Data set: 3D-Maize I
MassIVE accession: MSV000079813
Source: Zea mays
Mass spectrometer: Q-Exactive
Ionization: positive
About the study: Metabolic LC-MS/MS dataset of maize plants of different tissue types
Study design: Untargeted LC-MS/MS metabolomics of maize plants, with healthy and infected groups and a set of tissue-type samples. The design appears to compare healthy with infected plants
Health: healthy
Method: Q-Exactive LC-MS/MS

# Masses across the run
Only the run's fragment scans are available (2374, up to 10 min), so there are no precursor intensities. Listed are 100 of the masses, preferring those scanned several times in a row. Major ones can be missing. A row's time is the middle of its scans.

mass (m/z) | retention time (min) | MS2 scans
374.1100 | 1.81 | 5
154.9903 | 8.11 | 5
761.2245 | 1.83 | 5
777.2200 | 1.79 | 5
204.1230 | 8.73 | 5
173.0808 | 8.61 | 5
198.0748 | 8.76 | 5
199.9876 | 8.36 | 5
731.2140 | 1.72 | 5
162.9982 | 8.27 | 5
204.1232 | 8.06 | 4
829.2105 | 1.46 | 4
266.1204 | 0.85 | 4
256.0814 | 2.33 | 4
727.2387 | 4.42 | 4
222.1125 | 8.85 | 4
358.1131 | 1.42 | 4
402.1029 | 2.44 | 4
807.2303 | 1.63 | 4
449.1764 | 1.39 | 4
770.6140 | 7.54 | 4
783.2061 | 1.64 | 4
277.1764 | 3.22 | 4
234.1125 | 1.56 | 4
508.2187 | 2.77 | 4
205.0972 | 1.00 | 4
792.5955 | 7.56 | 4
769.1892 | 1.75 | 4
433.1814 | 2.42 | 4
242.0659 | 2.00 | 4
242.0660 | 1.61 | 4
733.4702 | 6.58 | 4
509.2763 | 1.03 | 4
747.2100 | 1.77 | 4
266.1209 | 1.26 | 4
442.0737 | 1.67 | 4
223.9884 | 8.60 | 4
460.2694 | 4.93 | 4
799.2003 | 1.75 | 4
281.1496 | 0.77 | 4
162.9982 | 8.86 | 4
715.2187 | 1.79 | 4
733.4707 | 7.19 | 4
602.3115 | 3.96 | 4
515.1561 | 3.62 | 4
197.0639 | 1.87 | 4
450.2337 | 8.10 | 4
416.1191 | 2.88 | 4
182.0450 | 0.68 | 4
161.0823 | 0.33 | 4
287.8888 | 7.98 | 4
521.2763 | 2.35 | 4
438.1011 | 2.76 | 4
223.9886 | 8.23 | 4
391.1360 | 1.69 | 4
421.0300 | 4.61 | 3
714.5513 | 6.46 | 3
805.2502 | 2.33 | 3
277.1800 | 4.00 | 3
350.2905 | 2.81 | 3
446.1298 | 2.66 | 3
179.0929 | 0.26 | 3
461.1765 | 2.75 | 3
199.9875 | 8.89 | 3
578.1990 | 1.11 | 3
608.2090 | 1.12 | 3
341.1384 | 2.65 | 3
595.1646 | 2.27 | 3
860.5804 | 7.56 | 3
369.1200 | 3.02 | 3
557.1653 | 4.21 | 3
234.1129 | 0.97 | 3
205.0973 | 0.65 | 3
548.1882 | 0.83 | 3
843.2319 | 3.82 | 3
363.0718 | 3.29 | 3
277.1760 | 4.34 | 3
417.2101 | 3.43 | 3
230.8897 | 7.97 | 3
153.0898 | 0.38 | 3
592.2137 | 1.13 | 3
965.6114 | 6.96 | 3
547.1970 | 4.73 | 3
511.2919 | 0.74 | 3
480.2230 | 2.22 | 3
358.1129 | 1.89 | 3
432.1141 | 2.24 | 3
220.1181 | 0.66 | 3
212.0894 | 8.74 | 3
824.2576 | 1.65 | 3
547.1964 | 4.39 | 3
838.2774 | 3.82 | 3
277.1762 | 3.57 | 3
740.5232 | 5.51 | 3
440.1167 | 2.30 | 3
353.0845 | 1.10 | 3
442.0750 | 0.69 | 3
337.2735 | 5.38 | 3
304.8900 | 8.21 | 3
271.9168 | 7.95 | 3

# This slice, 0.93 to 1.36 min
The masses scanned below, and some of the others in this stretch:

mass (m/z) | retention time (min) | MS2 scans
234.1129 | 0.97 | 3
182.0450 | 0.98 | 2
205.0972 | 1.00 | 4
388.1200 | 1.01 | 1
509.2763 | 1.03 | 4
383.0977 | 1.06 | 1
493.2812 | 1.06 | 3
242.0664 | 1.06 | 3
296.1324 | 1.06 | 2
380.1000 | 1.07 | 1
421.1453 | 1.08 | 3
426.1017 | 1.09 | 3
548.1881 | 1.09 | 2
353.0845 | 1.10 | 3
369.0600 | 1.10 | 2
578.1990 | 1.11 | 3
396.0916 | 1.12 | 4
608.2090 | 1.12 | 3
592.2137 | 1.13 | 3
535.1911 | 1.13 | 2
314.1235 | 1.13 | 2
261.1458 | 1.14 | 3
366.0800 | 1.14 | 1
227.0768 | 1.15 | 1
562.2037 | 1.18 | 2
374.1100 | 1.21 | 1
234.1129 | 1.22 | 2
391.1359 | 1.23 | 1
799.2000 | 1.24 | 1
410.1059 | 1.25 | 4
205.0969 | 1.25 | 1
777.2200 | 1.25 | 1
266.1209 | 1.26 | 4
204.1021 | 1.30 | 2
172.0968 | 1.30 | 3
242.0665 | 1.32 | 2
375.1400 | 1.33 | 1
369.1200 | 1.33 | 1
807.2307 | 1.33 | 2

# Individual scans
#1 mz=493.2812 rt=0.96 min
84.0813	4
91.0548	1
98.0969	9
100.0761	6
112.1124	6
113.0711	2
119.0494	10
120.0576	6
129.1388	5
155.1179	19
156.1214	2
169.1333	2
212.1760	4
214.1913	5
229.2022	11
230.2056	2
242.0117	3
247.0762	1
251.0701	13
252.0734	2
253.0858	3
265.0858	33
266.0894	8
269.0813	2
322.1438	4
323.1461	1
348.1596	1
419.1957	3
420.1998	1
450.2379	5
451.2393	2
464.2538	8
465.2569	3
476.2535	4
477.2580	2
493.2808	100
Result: [M+H]+ of C28H36N4O4; a weak lead is O=C1C2c3cc(ccc3OC2c2ccc(O)cc2)C2CC(O)=NCCCN1CCCCNCCCN2 or something close to it. Estimated probability 0.52. Likely class: 2-arylbenzofuran flavonoids.
Chance of each structure for C28H36N4O4 [M+H]+:
O=C1C2c3cc(ccc3OC2c2ccc(O)cc2)C2CC(O)=NCCCN1CCCCNCCCN2: 0.35
O=C1CC2NCCCNCCCCN(CCCN1)C(=O)C=Cc1ccc(O)c(c1)Oc1ccc2cc1: 0.12
O=C1CC2NCCCNCCCCN(CCCN1)C(=O)C1c3c(cccc32)OC1c1ccc(O)cc1: 0.11
O=C1CC2NCCCCNCCCN(CCCN1)C(=O)C1c3cc2ccc3OC1c1ccc(O)cc1: 0.06
other: 0.36

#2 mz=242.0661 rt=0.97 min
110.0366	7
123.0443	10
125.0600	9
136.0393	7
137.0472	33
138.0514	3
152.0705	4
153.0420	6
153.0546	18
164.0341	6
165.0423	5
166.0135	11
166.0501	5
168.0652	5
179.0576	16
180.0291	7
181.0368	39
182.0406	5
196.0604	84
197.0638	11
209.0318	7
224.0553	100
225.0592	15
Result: The ion is C10H12NO6+. Estimated probability 1.00.

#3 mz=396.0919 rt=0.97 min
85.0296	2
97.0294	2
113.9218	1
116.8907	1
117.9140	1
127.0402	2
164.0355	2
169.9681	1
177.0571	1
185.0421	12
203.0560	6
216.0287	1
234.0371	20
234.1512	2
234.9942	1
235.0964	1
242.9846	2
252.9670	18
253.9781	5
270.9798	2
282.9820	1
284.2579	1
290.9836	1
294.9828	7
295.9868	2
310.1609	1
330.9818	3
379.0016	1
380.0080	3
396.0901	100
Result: Tentative composition C15H19NNaO10+. This scan alone may not settle the call.

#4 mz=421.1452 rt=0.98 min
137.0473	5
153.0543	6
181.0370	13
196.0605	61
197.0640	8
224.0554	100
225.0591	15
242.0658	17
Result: [M+NH4]+ of C16H21NO11; probably COc1ccc2c(c1OC)OC(OC1OC(CO)C(O)C(O)C1O)C(=O)N2O or a near isomer. Estimated probability 0.72.

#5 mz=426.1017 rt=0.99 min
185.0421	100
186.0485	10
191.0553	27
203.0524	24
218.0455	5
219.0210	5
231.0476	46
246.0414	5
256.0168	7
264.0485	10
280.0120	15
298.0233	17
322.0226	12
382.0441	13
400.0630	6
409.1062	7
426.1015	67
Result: Ion C16H21NNaO11+, likely [M+Na]+ of C16H21NO11; structure open. Estimated probability 0.92. Likely class: Organooxygen compounds.
Chance of each structure for C16H21NO11 [M+Na]+:
COc1ccc2c(c1OC)OC(OC1OC(CO)C(O)C(O)C1O)C(=O)N2O: 0.46
COc1ccc2c(c1)OC(O)(C1(O)C(O)OC(CO)C(O)C1O)C(=O)N2OC: 0.05
COc1cc2c(cc1OC)N(O)C(=O)C(OC1OC(CO)C(O)C(O)C1O)O2 (in silico): 0.04
COc1c(CO)ccc2c1OC(OC1OC(CO)C(O)C(O)C1O)C(=O)N2O: 0.04
other: 0.41

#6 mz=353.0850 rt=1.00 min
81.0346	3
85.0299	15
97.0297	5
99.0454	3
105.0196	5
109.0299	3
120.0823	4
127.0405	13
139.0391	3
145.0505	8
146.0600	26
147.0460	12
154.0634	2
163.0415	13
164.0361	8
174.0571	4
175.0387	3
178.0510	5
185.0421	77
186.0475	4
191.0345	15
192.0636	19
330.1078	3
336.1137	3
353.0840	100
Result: [M+Na]+ of C14H18O9; a weak lead is Vanillic acid 4-beta-d-glucoside, COc1cc(C(=O)O)ccc1OC1OC(CO)C(O)C(O)C1O or something close to it. Estimated probability 0.60.

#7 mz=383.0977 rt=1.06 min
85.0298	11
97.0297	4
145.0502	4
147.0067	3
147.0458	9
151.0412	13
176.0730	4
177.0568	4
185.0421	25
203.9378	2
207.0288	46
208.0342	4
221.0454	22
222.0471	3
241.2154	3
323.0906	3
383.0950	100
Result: Mass differences fit C6H10O5 to 221.0454. Tentative composition C15H20NaO10+. Estimated probability 0.68.

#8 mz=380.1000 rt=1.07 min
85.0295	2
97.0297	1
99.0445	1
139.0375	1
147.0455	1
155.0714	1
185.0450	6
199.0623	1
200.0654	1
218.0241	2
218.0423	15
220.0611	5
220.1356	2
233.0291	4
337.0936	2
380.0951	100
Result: Low-mass fragments fit 155.0714 C8H11O3+, 99.0445 C5H7O2+. Tentative formulas, best first: C12H25NNaO7P2+, score 0.19.

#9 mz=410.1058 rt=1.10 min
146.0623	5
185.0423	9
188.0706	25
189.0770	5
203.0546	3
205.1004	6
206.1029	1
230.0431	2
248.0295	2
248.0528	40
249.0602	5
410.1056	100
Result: The ion is C16H21NNaO10+. May be an in-source fragment. Estimated probability 0.97.

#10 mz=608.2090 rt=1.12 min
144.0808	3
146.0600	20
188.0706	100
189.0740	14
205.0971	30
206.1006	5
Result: Tentative formulas, best first: C27H34N3O13+, score 0.25.

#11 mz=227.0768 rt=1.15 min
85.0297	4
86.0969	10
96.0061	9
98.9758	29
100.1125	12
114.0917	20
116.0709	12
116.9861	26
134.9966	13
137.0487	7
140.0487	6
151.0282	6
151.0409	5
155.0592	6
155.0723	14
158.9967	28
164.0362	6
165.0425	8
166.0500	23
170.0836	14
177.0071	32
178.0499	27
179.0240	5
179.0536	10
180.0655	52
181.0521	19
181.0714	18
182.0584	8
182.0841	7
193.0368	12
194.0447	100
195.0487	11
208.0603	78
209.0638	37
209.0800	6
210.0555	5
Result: Likely calcium adduct ion: CaC4H17N3O5+. Estimated probability 0.56.

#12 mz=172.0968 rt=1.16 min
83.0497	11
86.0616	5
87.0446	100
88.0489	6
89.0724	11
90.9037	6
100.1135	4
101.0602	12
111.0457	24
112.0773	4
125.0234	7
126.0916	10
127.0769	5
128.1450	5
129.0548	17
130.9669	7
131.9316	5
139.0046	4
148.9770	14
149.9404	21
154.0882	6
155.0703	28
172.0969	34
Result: Mass differences fit NH3 to 155.0703. Tentative composition C8H14NO3+. Estimated probability 0.80.

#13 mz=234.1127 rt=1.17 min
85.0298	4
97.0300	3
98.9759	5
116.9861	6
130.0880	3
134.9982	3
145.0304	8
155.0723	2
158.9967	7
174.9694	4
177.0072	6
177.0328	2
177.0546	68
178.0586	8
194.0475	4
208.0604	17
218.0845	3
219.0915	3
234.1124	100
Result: Tentative composition C13H16NO3+. This scan alone may not settle the call. Estimated probability 0.73.

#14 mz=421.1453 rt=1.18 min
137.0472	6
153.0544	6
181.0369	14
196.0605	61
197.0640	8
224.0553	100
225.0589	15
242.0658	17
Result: [M+NH4]+ of C16H21NO11; probably COc1ccc2c(c1OC)OC(OC1OC(CO)C(O)C(O)C1O)C(=O)N2O or a near isomer. Estimated probability 0.72. Likely class: Organooxygen compounds.

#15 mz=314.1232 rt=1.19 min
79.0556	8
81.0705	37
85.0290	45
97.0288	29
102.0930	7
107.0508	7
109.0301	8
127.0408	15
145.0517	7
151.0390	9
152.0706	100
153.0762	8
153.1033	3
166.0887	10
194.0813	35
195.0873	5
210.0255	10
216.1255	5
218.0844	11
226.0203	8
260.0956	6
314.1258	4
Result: Mass differences fit C6H10O5 to 152.0706. Ion C14H20NO7+, likely [M+H]+ of C14H19NO7; structure open. Estimated probability 0.90.
Chance of each structure for C14H19NO7 [M+H]+:
O=C1C2CC=CCC2C(=O)N1C1OC(CO)C(O)C(O)C1O (in silico): 0.20
other: 0.80

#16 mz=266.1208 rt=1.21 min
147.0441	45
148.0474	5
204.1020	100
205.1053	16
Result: Ion C14H20NO2S+, likely [M]+ of C14H20NO2S; structure open. Estimated probability 0.87.
Chance of each structure for C14H20NO2S [M]+:
C[S+](C)CCCNC(=O)C=Cc1ccc(O)cc1 (in silico): 0.24
other: 0.76

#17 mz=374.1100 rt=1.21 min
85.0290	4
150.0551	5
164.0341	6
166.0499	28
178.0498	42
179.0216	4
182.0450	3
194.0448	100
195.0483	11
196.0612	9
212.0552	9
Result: [M+H]+ of C15H19NO10: DIMBOA + O-Hex, COc1ccc2c(c1)OC(OC1OC(CO)C(O)C(O)C1O)C(=O)N2O, or an isomer much like it. Estimated probability 0.93.

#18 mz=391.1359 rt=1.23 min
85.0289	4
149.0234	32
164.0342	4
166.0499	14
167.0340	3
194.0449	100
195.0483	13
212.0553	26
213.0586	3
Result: Comes out with scan 17, and the two masses fit one molecule, C15H19NO10, as [M+H]+ there and [M+NH4]+ here. [M+NH4]+ of C15H19NO10; probably DIMBOA + O-Hex, COc1ccc2c(c1)OC(OC1OC(CO)C(O)C(O)C1O)C(=O)N2O or a near isomer. Estimated probability 0.86.

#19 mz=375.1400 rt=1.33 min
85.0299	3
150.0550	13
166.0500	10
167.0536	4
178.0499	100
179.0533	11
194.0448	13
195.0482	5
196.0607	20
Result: [M+NH4]+ of C15H19NO9; probably HMBOA + O-Hex, COc1ccc2c(c1)OC(OC1OC(CO)C(O)C(O)C1O)C(=O)N2 or a near isomer. Estimated probability 0.71.

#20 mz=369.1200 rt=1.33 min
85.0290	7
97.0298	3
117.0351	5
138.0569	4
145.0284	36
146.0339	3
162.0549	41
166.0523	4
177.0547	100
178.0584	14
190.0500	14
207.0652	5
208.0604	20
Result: Tentative composition C17H21O9+. This scan alone may not settle the call. Estimated probability 0.71.

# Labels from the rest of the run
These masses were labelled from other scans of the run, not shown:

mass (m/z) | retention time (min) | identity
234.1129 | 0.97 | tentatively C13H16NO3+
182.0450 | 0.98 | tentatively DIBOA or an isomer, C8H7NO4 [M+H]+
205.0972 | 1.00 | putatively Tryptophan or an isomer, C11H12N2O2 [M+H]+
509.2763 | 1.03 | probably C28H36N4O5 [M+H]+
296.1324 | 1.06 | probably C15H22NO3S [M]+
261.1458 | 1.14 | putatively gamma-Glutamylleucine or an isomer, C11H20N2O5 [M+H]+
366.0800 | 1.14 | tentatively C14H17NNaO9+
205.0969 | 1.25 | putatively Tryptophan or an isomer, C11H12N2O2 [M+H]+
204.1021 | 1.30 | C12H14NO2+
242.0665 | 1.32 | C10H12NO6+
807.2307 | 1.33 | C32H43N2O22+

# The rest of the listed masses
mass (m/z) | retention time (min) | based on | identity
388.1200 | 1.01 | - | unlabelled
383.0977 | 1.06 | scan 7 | tentatively C15H20NaO10+
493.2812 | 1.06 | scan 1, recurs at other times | tentatively O=C1C2c3cc(ccc3OC2c2ccc(O)cc2)C2CC(O)=NCCCN1CCCCNCCCN2 or an isomer, C28H36N4O4 [M+H]+ (perhaps background, or a peak's tail)
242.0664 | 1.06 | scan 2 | C10H12NO6+
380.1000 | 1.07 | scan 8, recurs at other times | unlabelled (perhaps background, or a peak's tail)
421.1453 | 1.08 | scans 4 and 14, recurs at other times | likely COc1ccc2c(c1OC)OC(OC1OC(CO)C(O)C(O)C1O)C(=O)N2O or an isomer, C16H21NO11 [M+NH4]+ (perhaps background, or a peak's tail)
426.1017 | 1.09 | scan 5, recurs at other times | probably C16H21NO11 [M+Na]+ (perhaps background, or a peak's tail)
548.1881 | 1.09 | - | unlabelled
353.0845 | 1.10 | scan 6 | tentatively Vanillic acid 4-beta-d-glucoside or an isomer, C14H18O9 [M+Na]+
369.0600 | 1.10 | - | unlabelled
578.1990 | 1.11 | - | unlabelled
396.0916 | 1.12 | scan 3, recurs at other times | tentatively C15H19NNaO10+ (perhaps background, or a peak's tail)
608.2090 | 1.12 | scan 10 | unlabelled
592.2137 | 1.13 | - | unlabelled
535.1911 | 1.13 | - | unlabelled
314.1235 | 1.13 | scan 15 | probably C14H19NO7 [M+H]+
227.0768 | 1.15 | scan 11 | probably a calcium adduct ion
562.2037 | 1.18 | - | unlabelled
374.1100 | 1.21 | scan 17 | DIMBOA + O-Hex or an isomer, C15H19NO10 [M+H]+
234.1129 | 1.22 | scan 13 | tentatively C13H16NO3+
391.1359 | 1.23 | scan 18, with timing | probably [M+NH4]+ of the molecule that gives 374.1100 (DIMBOA + O-Hex or an isomer)
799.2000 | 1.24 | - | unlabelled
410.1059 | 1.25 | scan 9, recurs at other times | C16H21NNaO10+ (perhaps background, or a peak's tail)
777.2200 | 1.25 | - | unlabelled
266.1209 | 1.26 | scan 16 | probably C14H20NO2S [M]+
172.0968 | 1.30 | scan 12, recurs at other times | tentatively C8H14NO3+ (perhaps background, or a peak's tail)
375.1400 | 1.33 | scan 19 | likely HMBOA + O-Hex or an isomer, C15H19NO9 [M+NH4]+
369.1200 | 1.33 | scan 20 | tentatively C17H21O9+

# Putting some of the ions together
- At 1.21 min, 2 masses probably come from one molecule, DIMBOA + O-Hex or an isomer (C15H19NO10): 374.1100 [M+H]+ and 391.1359 [M+NH4]+.